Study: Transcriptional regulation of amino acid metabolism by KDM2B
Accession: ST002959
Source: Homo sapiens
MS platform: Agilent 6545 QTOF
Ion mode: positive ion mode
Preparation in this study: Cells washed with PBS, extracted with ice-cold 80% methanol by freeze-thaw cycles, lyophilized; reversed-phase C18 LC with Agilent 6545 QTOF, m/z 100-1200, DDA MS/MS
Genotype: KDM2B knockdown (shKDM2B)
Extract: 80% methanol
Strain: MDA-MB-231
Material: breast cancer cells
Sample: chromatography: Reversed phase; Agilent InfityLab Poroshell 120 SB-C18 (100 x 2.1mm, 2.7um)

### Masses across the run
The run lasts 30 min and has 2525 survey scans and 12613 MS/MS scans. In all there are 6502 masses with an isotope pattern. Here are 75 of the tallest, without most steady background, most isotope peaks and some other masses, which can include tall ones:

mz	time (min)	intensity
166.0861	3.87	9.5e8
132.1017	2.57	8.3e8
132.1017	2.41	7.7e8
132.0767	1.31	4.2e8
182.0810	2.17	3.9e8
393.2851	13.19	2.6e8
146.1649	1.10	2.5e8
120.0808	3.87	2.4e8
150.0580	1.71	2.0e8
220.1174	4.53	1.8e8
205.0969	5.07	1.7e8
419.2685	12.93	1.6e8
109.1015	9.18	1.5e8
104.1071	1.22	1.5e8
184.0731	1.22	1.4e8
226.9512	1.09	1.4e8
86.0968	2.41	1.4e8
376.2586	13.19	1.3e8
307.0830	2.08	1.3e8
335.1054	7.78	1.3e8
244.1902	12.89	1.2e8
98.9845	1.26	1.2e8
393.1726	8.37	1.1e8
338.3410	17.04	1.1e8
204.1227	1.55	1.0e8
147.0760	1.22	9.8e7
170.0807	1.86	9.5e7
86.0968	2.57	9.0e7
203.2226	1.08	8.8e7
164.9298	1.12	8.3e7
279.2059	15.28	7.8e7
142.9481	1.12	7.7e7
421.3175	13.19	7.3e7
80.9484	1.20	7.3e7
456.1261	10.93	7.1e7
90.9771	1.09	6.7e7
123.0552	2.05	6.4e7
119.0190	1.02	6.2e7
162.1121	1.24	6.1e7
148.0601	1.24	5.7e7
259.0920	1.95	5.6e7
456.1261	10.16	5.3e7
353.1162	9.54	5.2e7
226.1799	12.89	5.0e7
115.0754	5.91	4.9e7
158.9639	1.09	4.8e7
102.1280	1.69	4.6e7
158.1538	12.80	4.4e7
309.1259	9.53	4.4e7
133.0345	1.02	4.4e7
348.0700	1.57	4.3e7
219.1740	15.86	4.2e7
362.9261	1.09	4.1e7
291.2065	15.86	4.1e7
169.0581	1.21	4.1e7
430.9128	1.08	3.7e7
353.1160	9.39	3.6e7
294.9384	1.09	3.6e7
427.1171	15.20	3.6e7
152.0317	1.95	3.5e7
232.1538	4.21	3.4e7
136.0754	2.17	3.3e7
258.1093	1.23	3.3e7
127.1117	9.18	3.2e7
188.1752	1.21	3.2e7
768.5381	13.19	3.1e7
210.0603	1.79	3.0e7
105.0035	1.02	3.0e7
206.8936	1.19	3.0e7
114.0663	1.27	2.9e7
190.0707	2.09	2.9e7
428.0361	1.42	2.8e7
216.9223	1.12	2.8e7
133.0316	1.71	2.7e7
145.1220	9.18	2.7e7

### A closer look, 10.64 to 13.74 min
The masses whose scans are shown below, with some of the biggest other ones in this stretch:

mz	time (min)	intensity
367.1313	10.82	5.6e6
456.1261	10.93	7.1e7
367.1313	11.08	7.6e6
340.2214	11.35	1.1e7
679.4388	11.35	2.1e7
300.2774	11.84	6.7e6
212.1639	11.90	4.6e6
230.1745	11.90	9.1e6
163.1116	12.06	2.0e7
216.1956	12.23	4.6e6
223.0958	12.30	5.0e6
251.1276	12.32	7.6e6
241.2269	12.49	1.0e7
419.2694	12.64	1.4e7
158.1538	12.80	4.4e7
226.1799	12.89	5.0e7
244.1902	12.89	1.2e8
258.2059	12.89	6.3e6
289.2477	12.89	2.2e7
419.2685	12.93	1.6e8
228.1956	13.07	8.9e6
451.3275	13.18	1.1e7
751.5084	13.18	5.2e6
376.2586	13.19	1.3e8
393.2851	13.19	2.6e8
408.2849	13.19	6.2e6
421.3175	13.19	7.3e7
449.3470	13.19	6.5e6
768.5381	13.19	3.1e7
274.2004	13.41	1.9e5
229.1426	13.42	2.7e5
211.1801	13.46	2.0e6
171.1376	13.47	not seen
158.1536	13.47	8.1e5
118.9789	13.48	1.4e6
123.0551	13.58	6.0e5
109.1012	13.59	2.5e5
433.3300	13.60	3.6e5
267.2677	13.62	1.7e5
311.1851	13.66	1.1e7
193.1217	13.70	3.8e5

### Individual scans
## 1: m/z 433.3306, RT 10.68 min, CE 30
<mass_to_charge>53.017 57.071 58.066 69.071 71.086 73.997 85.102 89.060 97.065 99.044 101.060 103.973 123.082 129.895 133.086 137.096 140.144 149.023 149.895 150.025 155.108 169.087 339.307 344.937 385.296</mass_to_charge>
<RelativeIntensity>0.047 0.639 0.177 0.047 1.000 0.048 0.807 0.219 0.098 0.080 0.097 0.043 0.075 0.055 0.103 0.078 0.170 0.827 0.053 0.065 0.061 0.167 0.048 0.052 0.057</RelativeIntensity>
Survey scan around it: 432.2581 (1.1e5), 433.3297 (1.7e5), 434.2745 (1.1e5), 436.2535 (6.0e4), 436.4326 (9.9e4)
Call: Composition C27H45O4+; not identified further. Estimated probability 1.00.
Peak formulas, by exact mass: 57.071 C4H9+; 69.071 C5H9+; 71.086 C5H11+; 85.102 C6H13+; 97.065 C6H9O+; 99.044 C5H7O2+; 101.060 C5H9O2+; 123.082 C8H11O+; 137.096 C9H13O+; 149.023 C8H5O3+; 155.108 C9H15O2+; 169.087 C9H13O3+

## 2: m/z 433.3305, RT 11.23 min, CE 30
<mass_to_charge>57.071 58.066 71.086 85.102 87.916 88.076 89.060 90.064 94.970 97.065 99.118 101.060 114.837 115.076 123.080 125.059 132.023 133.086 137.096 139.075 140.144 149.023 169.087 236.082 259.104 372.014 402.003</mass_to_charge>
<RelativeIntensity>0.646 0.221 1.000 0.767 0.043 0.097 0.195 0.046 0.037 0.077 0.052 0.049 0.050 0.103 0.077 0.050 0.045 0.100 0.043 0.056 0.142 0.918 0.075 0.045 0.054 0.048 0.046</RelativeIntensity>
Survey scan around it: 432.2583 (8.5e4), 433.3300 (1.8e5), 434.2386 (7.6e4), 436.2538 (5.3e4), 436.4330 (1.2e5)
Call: Ion C27H45O4+, likely [M+H]+ of C27H44O4; structure open. Estimated probability 0.88. Class: Benzene and substituted derivatives.
Possible structures for C27H44O4 [M+H]+ (probability): CC(C)CCCCCCCOC(=O)c1ccccc1C(=O)OCCCCCCC(C)C 14%; 2-O-decyl 1-O-nonyl benzene-1,2-dicarboxylate, CCCCCCCCCCOC(=O)c1ccccc1C(=O)OCCCCCCCCC 9%; something else 77%
Peak formulas, by exact mass: 57.071 C4H9+; 71.086 C5H11+; 85.102 C6H13+; 97.065 C6H9O+; 99.118 C7H15+; 101.060 C5H9O2+; 115.076 C6H11O2+; 123.080 C8H11O+; 125.059 C7H9O2+; 137.096 C9H13O+; 139.075 C8H11O2+; 149.023 C8H5O3+; 169.087 C9H13O3+

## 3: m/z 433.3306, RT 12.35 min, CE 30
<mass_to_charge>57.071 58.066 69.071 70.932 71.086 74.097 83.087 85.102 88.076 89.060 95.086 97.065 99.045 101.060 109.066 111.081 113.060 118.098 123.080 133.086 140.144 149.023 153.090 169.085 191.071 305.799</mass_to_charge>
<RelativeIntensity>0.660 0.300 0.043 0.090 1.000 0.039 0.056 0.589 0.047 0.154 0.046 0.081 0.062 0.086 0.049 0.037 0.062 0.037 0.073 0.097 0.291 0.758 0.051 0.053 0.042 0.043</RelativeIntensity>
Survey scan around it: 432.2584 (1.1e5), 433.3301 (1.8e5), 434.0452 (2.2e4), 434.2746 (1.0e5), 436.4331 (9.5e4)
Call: Composition C27H45O4+; not identified further. Estimated probability 1.00.
Peak formulas, by exact mass: 57.071 C4H9+; 69.071 C5H9+; 71.086 C5H11+; 85.102 C6H13+; 95.086 C7H11+; 97.065 C6H9O+; 99.045 C5H7O2+; 101.060 C5H9O2+; 109.066 C7H9O+; 113.060 C6H9O2+; 123.080 C8H11O+; 149.023 C8H5O3+; 191.071 C11H11O3+

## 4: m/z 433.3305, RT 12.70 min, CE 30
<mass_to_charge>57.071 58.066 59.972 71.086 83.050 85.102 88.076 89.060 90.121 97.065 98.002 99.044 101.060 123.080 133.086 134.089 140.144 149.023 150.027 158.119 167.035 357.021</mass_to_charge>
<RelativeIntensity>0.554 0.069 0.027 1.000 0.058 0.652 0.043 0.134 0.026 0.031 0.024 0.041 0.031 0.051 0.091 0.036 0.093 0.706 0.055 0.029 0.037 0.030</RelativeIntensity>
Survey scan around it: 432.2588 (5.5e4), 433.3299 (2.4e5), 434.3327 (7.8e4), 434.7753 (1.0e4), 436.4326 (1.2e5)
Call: Ion C27H45O4+, likely [M+H]+ of C27H44O4; structure open. Estimated probability 0.90. Class: Benzene and substituted derivatives.
Possible structures for C27H44O4 [M+H]+ (probability): CC(C)CCCCCCCOC(=O)c1ccccc1C(=O)OCCCCCCC(C)C 14%; 2-O-decyl 1-O-nonyl benzene-1,2-dicarboxylate, CCCCCCCCCCOC(=O)c1ccccc1C(=O)OCCCCCCCCC 9%; something else 77%
Peak formulas, by exact mass: 57.071 C4H9+; 71.086 C5H11+; 83.050 C5H7O+; 85.102 C6H13+; 99.044 C5H7O2+; 123.080 C8H11O+; 149.023 C8H5O3+

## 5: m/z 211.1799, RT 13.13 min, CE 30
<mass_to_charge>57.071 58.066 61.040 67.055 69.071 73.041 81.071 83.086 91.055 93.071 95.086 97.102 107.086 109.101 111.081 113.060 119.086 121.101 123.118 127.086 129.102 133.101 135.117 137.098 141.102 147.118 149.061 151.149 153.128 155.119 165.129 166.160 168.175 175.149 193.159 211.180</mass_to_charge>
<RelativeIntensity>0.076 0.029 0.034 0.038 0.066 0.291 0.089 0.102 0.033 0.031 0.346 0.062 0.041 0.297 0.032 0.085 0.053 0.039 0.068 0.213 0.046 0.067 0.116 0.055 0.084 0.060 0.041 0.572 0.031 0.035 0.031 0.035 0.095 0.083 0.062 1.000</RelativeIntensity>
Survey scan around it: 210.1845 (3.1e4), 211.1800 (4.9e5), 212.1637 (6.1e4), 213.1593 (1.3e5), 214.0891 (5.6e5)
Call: Ion C12H23N2O+, likely [M+H]+ of C12H22N2O; structure open. Estimated probability 0.91.
Peak formulas, by exact mass: 57.071 C4H9+; 58.066 C3H8N+; 67.055 C5H7+; 69.071 C5H9+; 73.041 C2H5N2O+; 81.071 C6H9+; 83.086 C6H11+; 91.055 C7H7+; 93.071 C7H9+; 95.086 C7H11+; 97.102 C7H13+; 107.086 C8H11+; 109.101 C8H13+; 111.081 C7H11O+; 119.086 C9H11+; 121.101 C9H13+ loss of C3H10N2O; 123.118 C9H15+ loss of C3H8N2O; 127.086 C6H11N2O+ loss of C6H12; 129.102 C6H13N2O+ loss of C6H10; 133.101 C10H13+; 135.117 C10H15+ loss of C2H8N2O; 141.102 C7H13N2O+ loss of C5H10; 147.118 C11H15+; 151.149 C11H19+ loss of CH4N2O; 153.128 C10H17O+ loss of C2H6N2; 155.119 C8H15N2O+ loss of C4H8; 165.129 C11H17O+ loss of CH6N2; 166.160 C11H20N+ loss of CH3NO; 168.175 C11H22N+ loss of HNCO; 211.180 C12H23N2O+ precursor

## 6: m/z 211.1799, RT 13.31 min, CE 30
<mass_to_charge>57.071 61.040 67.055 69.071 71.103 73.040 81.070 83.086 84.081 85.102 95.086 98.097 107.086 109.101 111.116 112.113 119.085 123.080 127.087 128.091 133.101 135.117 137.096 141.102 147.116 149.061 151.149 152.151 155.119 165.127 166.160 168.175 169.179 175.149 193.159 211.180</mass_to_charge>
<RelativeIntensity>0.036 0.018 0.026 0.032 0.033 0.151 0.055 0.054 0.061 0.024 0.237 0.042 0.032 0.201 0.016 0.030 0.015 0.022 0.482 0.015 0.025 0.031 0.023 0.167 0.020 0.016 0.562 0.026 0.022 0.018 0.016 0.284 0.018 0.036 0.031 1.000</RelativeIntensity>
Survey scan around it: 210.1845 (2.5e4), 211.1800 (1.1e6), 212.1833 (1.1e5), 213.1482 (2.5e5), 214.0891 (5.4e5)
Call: Composition C12H23N2O+; not identified further. Estimated probability 0.97.
Peak formulas, by exact mass: 57.071 C4H9+; 67.055 C5H7+; 69.071 C5H9+; 73.040 C2H5N2O+; 81.070 C6H9+; 83.086 C6H11+; 84.081 C5H10N+; 85.102 C6H13+; 95.086 C7H11+; 98.097 C6H12N+; 107.086 C8H11+; 109.101 C8H13+; 112.113 C7H14N+ loss of C5H9NO; 127.087 C6H11N2O+ loss of C6H12; 133.101 C10H13+; 135.117 C10H15+ loss of C2H8N2O; 137.096 C9H13O+ loss of C3H10N2; 141.102 C7H13N2O+ loss of C5H10; 151.149 C11H19+ loss of CH4N2O; 168.175 C11H22N+ loss of HNCO; 211.180 C12H23N2O+ precursor

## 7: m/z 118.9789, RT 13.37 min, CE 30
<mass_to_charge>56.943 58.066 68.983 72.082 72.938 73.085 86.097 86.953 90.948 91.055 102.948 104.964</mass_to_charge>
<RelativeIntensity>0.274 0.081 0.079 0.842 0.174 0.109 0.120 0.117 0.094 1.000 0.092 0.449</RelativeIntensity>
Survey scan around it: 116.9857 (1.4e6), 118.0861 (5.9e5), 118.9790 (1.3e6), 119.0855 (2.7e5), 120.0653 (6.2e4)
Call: Reads as inorganic or metal-containing ion. A better scan would help confirm this. Estimated probability 0.78.

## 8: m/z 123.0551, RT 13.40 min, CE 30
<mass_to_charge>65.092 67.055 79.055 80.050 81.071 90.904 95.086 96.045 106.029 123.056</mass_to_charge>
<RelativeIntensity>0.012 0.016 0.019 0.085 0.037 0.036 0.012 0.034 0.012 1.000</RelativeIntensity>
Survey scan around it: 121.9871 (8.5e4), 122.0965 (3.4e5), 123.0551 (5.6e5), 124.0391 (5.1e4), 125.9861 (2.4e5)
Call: [M+H]+ of C6H6N2O, probably Nicotinamide, NC(=O)c1cccnc1. Estimated probability 0.88. Class: Pyridines and derivatives.
Possible structures for C6H6N2O [M+H]+ (probability): Nicotinamide, NC(=O)c1cccnc1 88%; Isonicotinamide, NC(=O)c1ccncc1 6%; something else 6%
Peak formulas, by exact mass: 67.055 C5H7+ loss of CN2O; 80.050 C5H6N+ loss of HNCO; 96.045 C5H6NO+ loss of HCN; 106.029 C6H4NO+ loss of NH3; 123.056 C6H7N2O+ precursor

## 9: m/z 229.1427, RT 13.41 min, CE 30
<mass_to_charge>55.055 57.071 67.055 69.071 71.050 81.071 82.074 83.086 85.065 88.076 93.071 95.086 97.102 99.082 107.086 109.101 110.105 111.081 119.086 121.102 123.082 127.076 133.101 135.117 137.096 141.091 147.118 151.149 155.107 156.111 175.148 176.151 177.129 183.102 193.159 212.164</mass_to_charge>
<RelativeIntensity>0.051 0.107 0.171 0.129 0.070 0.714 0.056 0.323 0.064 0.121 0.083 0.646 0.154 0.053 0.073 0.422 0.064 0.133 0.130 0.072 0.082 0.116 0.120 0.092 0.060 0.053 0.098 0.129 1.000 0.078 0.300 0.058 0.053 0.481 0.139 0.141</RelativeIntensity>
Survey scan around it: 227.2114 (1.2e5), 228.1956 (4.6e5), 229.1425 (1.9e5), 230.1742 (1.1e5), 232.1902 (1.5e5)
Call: Ion C12H21O4+, likely [M+H]+ of C12H20O4; structure open. Estimated probability 0.98.
Peak formulas, by exact mass: 55.055 C4H7+; 57.071 C4H9+; 67.055 C5H7+; 69.071 C5H9+; 71.050 C4H7O+; 81.071 C6H9+; 83.086 C6H11+; 85.065 C5H9O+; 93.071 C7H9+; 95.086 C7H11+; 97.102 C7H13+; 99.082 C6H11O+; 107.086 C8H11+; 109.101 C8H13+; 111.081 C7H11O+; 119.086 C9H11+; 121.102 C9H13+; 123.082 C8H11O+; 127.076 C7H11O2+; 133.101 C10H13+; 135.117 C10H15+ loss of C2H6O4; 137.096 C9H13O+ loss of C3H8O3; 141.091 C8H13O2+ loss of C4H8O2; 147.118 C11H15+; 151.149 C11H19+ loss of CH2O4; 155.107 C9H15O2+ loss of C3H6O2; 183.102 C10H15O3+ loss of C2H6O

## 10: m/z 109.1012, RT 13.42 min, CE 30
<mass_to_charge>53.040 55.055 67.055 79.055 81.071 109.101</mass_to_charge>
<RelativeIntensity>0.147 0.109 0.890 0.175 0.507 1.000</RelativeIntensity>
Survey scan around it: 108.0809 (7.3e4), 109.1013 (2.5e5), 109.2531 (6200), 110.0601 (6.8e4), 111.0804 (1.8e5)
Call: Composition C8H13+; not identified further. Estimated probability 1.00.
Peak formulas, by exact mass: 53.040 C4H5+ loss of C4H8; 55.055 C4H7+ loss of C4H6; 67.055 C5H7+ loss of C3H6; 79.055 C6H7+ loss of C2H6; 81.071 C6H9+ loss of C2H4; 109.101 C8H13+ precursor

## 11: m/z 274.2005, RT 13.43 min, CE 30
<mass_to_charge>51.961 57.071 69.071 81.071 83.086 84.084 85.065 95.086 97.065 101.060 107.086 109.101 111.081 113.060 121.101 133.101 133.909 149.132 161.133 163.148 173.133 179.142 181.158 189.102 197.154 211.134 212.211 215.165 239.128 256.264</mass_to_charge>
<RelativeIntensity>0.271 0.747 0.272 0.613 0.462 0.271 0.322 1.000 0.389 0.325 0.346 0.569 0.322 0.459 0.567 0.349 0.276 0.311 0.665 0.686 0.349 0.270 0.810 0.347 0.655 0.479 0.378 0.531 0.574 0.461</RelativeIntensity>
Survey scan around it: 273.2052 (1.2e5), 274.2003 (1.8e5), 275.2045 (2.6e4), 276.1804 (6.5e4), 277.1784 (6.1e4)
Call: Ion C14H28NO4+, likely [M+NH4]+ of C14H24O4; structure open. Estimated probability 0.73.
Peak formulas, by exact mass: 57.071 C4H9+; 69.071 C5H9+; 81.071 C6H9+; 83.086 C6H11+; 85.065 C5H9O+; 95.086 C7H11+; 97.065 C6H9O+; 101.060 C5H9O2+; 107.086 C8H11+; 109.101 C8H13+; 111.081 C7H11O+; 113.060 C6H9O2+; 121.101 C9H13+; 133.101 C10H13+; 161.133 C12H17+; 163.148 C12H19+; 173.133 C13H17+; 197.154 C12H21O2+ loss of C2H7NO2; 211.134 C12H19O3+; 215.165 C12H23O3+ loss of C2H5NO

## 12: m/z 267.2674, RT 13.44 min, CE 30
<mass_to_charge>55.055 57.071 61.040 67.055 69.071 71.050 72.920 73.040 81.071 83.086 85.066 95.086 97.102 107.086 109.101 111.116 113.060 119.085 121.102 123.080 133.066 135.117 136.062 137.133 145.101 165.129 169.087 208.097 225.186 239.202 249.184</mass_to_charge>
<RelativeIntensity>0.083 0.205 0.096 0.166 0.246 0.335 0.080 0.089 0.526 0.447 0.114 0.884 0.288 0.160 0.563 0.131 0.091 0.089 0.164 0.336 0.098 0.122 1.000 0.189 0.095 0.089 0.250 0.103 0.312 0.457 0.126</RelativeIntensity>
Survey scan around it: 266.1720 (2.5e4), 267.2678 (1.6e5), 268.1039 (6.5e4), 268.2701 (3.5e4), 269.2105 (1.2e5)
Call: Ion C18H35O+, likely [M+H]+ of C18H34O; structure open. Estimated probability 0.85. Class: Fatty Acyls.
Peak formulas, by exact mass: 55.055 C4H7+; 57.071 C4H9+; 67.055 C5H7+; 69.071 C5H9+; 71.050 C4H7O+; 81.071 C6H9+; 83.086 C6H11+; 85.066 C5H9O+; 95.086 C7H11+; 97.102 C7H13+; 107.086 C8H11+; 109.101 C8H13+; 111.116 C8H15+; 121.102 C9H13+; 135.117 C10H15+; 137.133 C10H17+

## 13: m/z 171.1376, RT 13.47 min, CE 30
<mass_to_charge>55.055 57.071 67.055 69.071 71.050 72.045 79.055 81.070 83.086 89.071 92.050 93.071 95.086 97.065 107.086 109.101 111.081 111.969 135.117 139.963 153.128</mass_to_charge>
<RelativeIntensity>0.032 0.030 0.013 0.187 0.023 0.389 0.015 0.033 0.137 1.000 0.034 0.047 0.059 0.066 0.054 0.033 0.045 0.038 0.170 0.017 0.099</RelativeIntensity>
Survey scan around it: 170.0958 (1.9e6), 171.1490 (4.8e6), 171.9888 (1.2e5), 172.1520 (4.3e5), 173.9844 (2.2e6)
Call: Ion C10H19O2+, likely [M+H]+ of C10H18O2; structure open.

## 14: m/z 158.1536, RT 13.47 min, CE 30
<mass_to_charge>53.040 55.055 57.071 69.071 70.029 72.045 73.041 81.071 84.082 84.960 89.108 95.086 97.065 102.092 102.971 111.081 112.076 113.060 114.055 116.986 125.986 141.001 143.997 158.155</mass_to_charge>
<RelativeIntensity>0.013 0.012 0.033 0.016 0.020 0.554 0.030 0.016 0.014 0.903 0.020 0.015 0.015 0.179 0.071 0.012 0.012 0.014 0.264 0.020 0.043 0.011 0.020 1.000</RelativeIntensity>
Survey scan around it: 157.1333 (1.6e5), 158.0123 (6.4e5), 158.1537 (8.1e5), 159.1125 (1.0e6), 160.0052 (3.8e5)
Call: Ion C9H20NO+, likely [M+H]+ of C9H19NO; structure open.

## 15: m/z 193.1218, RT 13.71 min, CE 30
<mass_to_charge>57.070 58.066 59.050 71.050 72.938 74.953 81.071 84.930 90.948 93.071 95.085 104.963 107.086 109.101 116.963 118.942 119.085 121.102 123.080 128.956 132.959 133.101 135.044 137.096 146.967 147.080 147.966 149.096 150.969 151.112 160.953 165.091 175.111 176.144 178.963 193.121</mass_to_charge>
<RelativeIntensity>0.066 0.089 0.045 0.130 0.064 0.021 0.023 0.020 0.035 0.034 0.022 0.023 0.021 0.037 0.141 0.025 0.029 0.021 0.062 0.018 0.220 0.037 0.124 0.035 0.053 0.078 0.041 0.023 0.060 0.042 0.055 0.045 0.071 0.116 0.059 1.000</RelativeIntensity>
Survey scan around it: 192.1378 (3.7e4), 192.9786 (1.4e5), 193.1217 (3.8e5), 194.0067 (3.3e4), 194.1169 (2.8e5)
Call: Precursor loses H2O to 175.111, C2H4 to 165.091, C2H2O to 151.112, C2H6O to 147.080. By mass alone: 151.112 C10H15O+, 147.080 C10H11O+, 137.096 C9H13O+, 109.101 C8H13+, 107.086 C8H11+, 95.085 C7H11+, 93.071 C7H9+, 81.071 C6H9+, 57.070 C4H9+.

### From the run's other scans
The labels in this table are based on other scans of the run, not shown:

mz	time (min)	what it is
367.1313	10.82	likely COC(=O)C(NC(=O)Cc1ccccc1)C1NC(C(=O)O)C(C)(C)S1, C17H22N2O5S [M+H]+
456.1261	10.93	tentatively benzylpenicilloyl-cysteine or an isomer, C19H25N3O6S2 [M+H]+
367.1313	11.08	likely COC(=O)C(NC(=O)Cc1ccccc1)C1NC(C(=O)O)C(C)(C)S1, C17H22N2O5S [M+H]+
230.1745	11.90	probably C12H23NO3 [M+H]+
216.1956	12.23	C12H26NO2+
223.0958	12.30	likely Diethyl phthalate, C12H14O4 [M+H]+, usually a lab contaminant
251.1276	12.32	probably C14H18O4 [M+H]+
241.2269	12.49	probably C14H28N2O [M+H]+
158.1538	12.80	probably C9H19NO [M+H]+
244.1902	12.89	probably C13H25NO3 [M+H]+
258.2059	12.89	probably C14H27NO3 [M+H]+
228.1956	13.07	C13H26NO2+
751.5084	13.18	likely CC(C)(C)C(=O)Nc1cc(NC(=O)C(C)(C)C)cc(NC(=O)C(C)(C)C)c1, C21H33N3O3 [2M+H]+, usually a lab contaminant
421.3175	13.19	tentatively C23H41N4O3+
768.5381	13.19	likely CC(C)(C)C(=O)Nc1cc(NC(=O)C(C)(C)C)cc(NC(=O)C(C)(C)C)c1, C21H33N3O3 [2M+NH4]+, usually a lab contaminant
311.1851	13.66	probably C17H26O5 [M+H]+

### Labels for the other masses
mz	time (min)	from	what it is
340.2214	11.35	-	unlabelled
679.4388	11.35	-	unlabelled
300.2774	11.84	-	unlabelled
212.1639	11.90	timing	probably [M+H-H2O]+ of the molecule that gives 230.1745 (C12H23NO3)
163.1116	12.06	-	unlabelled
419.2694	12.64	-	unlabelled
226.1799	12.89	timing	probably [M+H-H2O]+ of the molecule that gives 244.1902 (C13H25NO3)
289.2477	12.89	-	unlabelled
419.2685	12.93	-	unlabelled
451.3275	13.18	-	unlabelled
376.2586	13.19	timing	probably [M+H]+ of the molecule that gives 768.5381 (C21H33N3O3), usually a lab contaminant
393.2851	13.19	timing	probably [M+NH4]+ of the molecule that gives 768.5381 (C21H33N3O3), usually a lab contaminant
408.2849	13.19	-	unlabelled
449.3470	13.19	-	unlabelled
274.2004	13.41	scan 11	probably C14H24O4 [M+NH4]+
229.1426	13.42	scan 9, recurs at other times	probably C12H20O4 [M+H]+ (perhaps background, or a peak's tail)
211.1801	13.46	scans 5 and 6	probably C12H22N2O [M+H]+
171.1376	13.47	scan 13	probably C10H18O2 [M+H]+ (not in the survey scan, so doubtful)
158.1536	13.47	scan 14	probably C9H19NO [M+H]+
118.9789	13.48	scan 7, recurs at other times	probably an inorganic or metal-containing ion (perhaps background, or a peak's tail)
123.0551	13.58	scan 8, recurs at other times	likely Nicotinamide, C6H6N2O [M+H]+ (perhaps background, or a peak's tail)
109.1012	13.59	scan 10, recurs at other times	C8H13+ (perhaps background, or a peak's tail)
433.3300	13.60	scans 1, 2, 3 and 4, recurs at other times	probably C27H44O4 [M+H]+ (perhaps background, or a peak's tail)
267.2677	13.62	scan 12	probably C18H34O [M+H]+
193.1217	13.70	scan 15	unlabelled

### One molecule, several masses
- At 11.90 min, 2 masses probably come from one molecule, C12H23NO3: 230.1745 [M+H]+ and 212.1639 [M+H-H2O]+.
- At 12.89 min, 2 masses probably come from one molecule, C13H25NO3: 244.1902 [M+H]+ and 226.1799 [M+H-H2O]+.
- At 13.19 min, 3 masses probably come from one molecule, likely CC(C)(C)C(=O)Nc1cc(NC(=O)C(C)(C)C)cc(NC(=O)C(C)(C)C)c1 (C21H33N3O3), usually a lab contaminant: 768.5381 [2M+NH4]+, 376.2586 [M+H]+ and 393.2851 [M+NH4]+.